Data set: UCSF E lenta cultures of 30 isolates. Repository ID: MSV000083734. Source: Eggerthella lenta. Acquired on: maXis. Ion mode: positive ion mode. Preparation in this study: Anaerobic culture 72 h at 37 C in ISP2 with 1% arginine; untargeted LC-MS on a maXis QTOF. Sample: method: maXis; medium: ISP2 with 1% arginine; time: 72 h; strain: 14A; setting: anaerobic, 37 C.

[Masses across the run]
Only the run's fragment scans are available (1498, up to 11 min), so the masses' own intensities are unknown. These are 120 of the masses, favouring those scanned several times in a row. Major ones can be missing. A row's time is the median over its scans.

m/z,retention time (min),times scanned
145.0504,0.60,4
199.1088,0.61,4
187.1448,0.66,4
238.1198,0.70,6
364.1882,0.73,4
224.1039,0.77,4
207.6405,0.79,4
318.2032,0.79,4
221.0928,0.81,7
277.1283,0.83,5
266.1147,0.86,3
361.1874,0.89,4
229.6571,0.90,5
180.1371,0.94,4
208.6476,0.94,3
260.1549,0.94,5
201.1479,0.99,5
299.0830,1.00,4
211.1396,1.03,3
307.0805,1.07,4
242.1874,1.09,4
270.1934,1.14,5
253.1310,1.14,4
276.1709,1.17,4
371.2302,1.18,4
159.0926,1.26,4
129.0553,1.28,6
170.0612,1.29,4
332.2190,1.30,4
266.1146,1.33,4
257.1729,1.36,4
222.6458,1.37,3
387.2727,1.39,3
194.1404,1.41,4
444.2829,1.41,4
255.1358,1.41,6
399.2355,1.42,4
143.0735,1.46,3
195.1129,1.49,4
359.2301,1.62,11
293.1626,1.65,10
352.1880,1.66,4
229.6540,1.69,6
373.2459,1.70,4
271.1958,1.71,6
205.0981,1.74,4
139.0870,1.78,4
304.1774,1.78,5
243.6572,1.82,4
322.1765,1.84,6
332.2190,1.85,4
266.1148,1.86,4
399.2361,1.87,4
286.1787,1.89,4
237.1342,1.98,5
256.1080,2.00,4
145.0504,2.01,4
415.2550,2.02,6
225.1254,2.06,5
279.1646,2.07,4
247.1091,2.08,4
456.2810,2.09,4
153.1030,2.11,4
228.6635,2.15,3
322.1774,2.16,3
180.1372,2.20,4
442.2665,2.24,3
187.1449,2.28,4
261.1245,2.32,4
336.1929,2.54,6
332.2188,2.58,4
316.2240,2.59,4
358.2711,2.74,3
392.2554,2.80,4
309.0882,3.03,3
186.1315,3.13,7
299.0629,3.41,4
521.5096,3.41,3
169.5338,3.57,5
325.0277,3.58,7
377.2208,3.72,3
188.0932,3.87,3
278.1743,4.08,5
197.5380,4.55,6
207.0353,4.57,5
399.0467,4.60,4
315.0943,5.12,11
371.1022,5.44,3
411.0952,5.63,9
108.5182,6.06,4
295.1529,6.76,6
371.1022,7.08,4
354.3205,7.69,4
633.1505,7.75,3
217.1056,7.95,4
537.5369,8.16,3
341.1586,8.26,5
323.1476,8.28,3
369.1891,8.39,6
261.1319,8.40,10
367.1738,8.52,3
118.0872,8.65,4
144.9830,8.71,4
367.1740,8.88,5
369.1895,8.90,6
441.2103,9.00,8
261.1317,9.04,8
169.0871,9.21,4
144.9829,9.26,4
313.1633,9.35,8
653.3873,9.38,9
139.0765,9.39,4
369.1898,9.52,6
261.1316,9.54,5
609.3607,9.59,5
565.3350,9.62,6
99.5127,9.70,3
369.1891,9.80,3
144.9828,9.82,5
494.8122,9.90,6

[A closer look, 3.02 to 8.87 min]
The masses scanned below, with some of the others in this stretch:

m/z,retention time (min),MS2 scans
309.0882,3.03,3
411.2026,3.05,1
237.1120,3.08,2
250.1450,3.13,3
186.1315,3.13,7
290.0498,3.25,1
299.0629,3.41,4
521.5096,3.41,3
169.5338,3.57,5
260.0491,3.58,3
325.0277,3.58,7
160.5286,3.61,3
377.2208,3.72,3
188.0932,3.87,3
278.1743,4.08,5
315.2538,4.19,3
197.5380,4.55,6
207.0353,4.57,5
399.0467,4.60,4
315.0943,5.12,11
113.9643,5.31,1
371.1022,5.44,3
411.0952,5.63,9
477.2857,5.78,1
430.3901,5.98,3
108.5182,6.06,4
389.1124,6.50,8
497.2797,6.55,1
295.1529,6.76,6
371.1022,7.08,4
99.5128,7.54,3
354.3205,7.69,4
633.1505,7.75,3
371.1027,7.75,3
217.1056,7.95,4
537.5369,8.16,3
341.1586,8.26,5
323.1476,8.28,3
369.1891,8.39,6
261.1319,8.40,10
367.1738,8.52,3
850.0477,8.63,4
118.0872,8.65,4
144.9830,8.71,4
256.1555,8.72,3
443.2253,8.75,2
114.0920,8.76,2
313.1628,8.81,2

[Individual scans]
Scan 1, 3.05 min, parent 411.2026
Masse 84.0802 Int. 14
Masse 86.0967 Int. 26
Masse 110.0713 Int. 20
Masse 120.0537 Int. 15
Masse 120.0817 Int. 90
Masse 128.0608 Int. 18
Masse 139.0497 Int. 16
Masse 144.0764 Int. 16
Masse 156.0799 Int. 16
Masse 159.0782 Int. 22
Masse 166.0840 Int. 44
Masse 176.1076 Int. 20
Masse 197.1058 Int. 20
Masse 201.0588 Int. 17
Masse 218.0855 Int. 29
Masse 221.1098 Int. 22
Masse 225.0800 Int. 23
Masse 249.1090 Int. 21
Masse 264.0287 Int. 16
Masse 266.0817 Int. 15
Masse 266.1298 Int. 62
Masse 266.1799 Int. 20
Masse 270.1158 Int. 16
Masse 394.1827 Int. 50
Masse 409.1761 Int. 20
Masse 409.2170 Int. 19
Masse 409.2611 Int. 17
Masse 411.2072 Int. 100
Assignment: By mass alone: 144.0764 C5H10N3O2+, 139.0497 C6H7N2O2+, 120.0817 C8H10N+, 86.0967 C5H12N+, 84.0802 C5H10N+. No formula scored well. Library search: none.

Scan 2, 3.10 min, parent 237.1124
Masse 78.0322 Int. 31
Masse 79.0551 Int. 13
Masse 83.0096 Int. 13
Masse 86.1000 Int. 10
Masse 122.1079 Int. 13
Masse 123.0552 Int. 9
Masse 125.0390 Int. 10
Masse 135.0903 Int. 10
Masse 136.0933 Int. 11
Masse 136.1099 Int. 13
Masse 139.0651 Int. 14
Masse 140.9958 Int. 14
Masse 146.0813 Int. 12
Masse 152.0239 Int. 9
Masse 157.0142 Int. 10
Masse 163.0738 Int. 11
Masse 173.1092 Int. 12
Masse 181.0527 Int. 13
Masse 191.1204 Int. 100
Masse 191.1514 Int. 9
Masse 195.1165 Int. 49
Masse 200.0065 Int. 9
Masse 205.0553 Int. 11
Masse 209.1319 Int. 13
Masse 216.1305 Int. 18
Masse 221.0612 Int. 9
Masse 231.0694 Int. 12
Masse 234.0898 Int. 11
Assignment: By mass alone: 79.0551 C6H7+. No formula scored well. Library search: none.

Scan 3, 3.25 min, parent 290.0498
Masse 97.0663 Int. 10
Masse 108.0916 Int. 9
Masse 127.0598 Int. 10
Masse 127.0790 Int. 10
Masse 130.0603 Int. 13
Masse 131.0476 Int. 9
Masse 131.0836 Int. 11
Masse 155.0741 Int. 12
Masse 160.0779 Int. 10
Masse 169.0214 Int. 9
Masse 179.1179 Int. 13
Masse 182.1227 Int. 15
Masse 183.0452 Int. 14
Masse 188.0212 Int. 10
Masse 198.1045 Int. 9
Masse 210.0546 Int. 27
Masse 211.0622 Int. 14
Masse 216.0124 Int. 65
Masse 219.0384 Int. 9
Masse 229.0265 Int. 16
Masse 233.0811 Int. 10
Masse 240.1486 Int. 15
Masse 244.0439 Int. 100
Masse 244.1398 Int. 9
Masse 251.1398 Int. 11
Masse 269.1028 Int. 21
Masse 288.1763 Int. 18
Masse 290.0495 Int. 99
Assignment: Best ion formula, uncertain: C14H12NO4S+. A better scan would help confirm this. Estimated probability 0.82.
Peak assignments: 155.0741 C11H9N+•; 183.0452 C12H7O2+ loss of C2H5NO2S; 210.0546 C13H8NO2+ loss of CH4O2S; 211.0622 C13H9NO2+•; 216.0124 C11H6NO2S+ loss of C3H6O2; 244.0439 C13H10NO2S+ loss of CH2O2; 290.0495 precursor

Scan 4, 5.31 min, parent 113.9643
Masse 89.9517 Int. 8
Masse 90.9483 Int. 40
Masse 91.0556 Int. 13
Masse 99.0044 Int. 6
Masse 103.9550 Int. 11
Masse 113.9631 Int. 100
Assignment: Likely inorganic or metal-containing ion. Estimated probability 0.65.

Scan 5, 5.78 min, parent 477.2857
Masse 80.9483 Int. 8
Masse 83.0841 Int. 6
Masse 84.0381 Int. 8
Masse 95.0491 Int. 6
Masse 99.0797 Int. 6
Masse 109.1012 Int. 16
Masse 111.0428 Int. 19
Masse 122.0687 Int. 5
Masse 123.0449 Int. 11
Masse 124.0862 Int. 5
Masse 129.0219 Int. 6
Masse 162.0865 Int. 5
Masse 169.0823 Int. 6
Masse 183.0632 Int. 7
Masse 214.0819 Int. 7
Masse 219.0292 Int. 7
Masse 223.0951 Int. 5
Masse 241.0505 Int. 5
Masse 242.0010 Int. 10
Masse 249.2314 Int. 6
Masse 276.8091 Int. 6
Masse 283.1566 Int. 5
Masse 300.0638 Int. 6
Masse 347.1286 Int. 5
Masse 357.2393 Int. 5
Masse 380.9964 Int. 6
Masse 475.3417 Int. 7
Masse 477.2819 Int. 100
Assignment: By mass alone: 123.0449 C7H7O2+, 109.1012 C8H13+. No formula scored well. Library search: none.

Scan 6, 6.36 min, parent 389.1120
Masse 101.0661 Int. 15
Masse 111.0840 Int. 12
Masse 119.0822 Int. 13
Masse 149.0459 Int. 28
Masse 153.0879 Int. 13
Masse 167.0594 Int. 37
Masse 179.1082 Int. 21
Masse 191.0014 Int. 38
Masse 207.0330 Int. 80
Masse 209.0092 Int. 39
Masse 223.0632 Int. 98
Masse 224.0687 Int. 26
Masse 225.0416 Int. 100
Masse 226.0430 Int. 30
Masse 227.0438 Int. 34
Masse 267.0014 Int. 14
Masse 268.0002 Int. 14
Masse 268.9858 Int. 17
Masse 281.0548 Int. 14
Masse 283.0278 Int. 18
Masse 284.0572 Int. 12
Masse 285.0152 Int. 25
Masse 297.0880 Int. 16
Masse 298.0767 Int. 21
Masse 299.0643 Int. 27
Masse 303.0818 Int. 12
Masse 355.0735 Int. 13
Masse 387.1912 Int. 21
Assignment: No formula scored well. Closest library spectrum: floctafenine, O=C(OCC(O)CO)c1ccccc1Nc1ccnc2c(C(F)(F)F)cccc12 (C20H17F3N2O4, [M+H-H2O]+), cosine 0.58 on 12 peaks; too weak to name it.

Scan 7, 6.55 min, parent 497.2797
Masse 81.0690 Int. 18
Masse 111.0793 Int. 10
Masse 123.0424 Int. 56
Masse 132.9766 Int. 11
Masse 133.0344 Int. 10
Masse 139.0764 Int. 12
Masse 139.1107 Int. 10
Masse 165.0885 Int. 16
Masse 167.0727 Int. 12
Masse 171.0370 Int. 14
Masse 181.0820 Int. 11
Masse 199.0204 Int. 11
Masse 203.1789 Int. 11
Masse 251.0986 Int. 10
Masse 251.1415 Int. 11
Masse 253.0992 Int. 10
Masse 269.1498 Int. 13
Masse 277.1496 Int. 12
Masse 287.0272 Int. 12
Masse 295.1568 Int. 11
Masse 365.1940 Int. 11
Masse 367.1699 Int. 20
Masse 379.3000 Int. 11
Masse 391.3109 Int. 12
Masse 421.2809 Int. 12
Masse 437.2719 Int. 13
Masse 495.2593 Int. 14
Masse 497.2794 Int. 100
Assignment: Best ion formula, uncertain: C28H43NaO4P+. This ion alone may not settle the call.

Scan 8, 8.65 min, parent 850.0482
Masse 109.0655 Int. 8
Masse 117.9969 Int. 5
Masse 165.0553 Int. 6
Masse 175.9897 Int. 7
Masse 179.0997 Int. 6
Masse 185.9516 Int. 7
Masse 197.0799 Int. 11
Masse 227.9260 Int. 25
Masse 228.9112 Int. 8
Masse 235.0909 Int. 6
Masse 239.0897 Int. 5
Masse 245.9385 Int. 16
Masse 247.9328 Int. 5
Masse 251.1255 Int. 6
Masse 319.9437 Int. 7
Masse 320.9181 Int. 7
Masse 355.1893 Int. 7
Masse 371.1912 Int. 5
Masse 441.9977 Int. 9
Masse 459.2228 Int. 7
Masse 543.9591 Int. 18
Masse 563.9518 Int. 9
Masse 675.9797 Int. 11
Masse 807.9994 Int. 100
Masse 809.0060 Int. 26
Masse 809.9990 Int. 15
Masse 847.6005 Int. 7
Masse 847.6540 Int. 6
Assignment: Mass differences fit C3H6 to 807.9994. By mass alone: 109.0655 C7H9O+. No formula scored well. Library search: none.

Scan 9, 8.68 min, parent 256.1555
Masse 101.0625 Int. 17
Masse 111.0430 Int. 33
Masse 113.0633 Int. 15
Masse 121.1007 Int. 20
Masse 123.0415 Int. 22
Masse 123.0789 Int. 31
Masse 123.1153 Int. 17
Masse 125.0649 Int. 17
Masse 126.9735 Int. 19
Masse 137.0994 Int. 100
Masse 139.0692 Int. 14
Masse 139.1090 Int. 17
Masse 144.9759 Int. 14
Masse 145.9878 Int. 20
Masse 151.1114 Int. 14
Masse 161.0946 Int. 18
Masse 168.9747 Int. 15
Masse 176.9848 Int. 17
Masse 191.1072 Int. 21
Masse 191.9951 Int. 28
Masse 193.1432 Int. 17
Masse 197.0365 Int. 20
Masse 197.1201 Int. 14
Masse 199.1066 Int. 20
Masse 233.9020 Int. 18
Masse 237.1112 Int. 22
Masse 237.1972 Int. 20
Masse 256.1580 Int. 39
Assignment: Best ion formula, uncertain: C13H22NO4+. A better scan would help confirm this. Much of the strong signal is not assigned to this ion.

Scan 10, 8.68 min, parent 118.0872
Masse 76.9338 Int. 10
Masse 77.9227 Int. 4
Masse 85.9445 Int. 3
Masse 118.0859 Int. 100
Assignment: Composition C5H12NO2+; not identified further. A better scan would help confirm this.

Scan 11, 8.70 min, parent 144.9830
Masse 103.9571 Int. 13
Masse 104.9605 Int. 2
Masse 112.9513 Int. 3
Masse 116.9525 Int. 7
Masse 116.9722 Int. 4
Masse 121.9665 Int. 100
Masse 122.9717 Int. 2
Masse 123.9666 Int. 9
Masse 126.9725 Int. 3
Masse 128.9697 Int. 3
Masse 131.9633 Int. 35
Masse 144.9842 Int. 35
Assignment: Likely inorganic or metal-containing ion. Estimated probability 0.80.

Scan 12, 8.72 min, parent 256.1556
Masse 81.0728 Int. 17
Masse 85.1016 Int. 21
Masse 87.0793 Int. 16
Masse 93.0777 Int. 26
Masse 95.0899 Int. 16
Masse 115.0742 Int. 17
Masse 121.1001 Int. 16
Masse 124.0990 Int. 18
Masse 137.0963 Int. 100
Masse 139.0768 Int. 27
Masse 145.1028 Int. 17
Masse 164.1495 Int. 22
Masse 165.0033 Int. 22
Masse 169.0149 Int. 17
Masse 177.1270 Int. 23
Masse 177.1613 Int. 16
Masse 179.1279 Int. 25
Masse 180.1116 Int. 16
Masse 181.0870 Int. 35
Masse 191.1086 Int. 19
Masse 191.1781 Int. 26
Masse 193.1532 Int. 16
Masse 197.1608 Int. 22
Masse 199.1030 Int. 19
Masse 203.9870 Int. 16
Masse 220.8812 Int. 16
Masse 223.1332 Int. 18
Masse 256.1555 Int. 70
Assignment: Composition C13H22NO4+; not identified further. A better scan would help confirm this.

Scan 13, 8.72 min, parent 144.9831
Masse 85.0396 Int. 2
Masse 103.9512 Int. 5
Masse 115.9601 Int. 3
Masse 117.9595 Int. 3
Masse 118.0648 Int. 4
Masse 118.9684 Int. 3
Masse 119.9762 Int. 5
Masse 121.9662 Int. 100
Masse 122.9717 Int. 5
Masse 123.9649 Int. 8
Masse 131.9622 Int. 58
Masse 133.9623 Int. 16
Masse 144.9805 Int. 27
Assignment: Likely inorganic or metal-containing ion. Estimated probability 0.80.

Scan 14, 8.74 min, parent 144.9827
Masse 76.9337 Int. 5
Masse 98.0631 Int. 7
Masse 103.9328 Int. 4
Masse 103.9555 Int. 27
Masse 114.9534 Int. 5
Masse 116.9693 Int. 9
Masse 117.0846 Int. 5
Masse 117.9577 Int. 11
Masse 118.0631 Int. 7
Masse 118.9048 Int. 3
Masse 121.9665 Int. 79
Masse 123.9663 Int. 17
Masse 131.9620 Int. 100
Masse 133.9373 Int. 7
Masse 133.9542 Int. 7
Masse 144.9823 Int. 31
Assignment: Likely inorganic or metal-containing ion. Estimated probability 0.80.

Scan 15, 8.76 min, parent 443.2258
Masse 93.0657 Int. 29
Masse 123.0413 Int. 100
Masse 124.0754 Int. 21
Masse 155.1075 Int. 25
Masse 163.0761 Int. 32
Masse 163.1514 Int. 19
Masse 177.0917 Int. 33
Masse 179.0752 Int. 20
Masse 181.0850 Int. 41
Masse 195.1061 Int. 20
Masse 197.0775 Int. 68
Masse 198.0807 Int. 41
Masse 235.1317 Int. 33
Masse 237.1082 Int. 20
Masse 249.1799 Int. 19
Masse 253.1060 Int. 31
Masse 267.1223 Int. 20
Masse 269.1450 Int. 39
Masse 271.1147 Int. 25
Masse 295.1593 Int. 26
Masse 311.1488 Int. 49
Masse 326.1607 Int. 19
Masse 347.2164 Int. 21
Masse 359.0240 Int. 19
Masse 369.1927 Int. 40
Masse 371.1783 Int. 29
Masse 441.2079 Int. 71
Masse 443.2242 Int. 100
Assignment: By mass alone: 155.1075 C9H15O2+. No formula scored well. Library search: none.

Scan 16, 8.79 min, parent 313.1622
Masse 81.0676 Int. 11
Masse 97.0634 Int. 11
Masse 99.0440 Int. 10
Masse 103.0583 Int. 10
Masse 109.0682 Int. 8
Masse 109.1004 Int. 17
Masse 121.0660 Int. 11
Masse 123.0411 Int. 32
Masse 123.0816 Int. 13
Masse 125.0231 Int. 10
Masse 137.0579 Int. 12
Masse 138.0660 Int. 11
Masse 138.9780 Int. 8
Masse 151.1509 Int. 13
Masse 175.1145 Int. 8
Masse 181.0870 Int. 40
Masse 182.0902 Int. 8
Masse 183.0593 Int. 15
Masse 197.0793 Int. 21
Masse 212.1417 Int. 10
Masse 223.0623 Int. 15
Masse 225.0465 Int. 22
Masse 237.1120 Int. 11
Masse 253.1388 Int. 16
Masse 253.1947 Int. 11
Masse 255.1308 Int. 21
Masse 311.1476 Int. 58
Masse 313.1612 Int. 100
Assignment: Best ion formula, uncertain: C14H26NaO6+. The call may need more than this one scan.

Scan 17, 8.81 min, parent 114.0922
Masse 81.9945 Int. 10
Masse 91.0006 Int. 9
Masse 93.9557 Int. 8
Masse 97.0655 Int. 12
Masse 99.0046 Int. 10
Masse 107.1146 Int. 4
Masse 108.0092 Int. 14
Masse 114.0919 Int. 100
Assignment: Best ion formula, uncertain: C6H12NO+. A better scan would help confirm this.

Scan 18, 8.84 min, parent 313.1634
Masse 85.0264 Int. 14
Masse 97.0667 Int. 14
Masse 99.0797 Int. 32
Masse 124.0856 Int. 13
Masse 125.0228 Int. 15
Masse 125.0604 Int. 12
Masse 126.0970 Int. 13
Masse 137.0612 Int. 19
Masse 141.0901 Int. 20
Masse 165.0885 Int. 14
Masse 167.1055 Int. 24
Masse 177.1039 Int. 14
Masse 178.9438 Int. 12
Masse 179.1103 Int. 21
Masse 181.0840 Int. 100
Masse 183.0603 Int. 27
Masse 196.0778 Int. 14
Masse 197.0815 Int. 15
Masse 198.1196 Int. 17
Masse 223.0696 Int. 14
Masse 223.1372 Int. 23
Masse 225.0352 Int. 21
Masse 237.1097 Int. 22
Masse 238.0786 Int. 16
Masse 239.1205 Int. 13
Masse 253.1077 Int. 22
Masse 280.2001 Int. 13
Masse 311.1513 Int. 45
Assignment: Mass differences fit C6H10O4 to 167.1055. By mass alone: 125.0604 C7H9O2+. No formula scored well. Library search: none.

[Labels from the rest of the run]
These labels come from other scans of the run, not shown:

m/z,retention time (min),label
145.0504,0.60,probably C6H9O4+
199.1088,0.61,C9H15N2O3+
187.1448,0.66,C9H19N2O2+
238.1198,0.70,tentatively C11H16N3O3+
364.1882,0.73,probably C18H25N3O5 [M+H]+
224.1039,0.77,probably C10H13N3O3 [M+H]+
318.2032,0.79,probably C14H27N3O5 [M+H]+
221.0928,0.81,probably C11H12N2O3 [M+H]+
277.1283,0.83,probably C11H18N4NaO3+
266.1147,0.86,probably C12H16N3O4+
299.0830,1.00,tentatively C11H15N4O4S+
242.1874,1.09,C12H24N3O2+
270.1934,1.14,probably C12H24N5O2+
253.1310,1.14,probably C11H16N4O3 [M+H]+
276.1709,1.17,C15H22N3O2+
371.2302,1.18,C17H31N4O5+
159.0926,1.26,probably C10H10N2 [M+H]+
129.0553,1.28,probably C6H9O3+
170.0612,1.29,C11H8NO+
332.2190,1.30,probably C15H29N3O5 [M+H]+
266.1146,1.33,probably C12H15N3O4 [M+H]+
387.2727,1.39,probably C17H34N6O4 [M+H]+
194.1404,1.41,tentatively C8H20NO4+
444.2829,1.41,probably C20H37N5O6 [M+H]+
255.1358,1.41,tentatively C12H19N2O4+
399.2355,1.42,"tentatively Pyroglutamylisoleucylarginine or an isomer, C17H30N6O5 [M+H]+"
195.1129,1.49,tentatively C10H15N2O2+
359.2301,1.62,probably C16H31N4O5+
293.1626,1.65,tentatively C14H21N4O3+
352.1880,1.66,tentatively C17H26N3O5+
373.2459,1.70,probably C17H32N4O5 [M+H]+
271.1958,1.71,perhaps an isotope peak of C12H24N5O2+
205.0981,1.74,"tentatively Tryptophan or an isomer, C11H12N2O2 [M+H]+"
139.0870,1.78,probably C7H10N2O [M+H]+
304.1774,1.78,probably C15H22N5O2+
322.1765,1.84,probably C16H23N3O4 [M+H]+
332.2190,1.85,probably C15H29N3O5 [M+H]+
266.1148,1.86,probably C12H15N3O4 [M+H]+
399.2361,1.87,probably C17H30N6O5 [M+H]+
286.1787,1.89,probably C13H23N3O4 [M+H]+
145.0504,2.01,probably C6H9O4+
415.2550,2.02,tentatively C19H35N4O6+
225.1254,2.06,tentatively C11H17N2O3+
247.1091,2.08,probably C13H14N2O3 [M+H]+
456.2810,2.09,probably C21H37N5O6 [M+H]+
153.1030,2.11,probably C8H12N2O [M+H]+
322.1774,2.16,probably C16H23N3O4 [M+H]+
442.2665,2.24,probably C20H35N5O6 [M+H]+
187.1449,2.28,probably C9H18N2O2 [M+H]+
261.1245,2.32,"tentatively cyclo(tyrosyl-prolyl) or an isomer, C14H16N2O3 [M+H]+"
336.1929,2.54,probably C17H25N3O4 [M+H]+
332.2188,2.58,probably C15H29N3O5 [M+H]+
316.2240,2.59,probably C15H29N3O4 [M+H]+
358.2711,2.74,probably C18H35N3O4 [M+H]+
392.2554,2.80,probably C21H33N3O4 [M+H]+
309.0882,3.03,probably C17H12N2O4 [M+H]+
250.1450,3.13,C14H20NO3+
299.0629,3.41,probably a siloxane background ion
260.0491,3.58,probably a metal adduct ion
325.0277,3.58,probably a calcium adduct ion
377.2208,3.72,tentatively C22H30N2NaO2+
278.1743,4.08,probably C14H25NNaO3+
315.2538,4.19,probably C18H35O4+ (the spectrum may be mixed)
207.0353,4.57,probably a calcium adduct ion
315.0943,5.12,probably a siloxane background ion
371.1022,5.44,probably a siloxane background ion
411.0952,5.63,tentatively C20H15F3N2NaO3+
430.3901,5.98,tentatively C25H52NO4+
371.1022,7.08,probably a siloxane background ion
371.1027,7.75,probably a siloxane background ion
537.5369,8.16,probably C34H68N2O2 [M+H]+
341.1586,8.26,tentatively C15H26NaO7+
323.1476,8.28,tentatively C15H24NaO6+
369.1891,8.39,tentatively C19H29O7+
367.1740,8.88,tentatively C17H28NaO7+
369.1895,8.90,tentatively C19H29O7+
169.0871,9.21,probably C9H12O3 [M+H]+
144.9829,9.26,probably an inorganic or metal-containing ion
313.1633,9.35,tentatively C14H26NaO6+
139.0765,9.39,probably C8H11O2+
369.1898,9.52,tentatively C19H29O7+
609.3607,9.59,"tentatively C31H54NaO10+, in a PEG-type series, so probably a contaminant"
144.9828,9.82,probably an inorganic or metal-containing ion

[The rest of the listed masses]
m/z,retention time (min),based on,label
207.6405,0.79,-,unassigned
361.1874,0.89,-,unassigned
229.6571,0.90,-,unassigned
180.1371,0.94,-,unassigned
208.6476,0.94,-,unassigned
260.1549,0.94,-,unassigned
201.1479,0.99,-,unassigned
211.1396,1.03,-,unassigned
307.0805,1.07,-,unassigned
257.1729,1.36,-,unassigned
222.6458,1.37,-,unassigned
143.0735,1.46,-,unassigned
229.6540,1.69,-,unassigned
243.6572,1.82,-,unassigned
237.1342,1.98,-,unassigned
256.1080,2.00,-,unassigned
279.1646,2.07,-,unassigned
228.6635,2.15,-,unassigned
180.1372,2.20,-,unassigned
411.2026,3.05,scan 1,unassigned
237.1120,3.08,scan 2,unassigned
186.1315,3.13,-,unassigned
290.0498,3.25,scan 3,tentatively C14H12NO4S+
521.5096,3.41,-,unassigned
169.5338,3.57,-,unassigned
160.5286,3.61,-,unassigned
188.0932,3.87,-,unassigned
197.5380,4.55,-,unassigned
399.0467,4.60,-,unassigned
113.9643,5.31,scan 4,probably an inorganic or metal-containing ion
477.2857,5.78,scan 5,unassigned
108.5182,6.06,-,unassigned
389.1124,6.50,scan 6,unassigned
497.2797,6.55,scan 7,tentatively C28H43NaO4P+
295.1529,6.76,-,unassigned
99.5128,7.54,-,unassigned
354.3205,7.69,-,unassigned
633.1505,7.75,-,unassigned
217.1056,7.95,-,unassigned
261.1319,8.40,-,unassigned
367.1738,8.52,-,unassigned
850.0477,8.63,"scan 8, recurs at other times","unassigned (perhaps background, or a peak's tail)"
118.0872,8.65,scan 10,probably C5H12NO2+
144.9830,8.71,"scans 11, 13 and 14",probably an inorganic or metal-containing ion
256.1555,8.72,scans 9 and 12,tentatively C13H22NO4+ (the spectrum may be mixed)
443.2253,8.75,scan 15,unassigned
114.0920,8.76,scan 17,tentatively C6H12NO+
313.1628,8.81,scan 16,tentatively C14H26NaO6+
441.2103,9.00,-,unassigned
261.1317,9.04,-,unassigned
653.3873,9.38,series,"probably an ethoxylated polymer, in a series with steps of C2H4O"
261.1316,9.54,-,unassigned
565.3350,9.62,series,"probably an ethoxylated polymer, in a series with steps of C2H4O"
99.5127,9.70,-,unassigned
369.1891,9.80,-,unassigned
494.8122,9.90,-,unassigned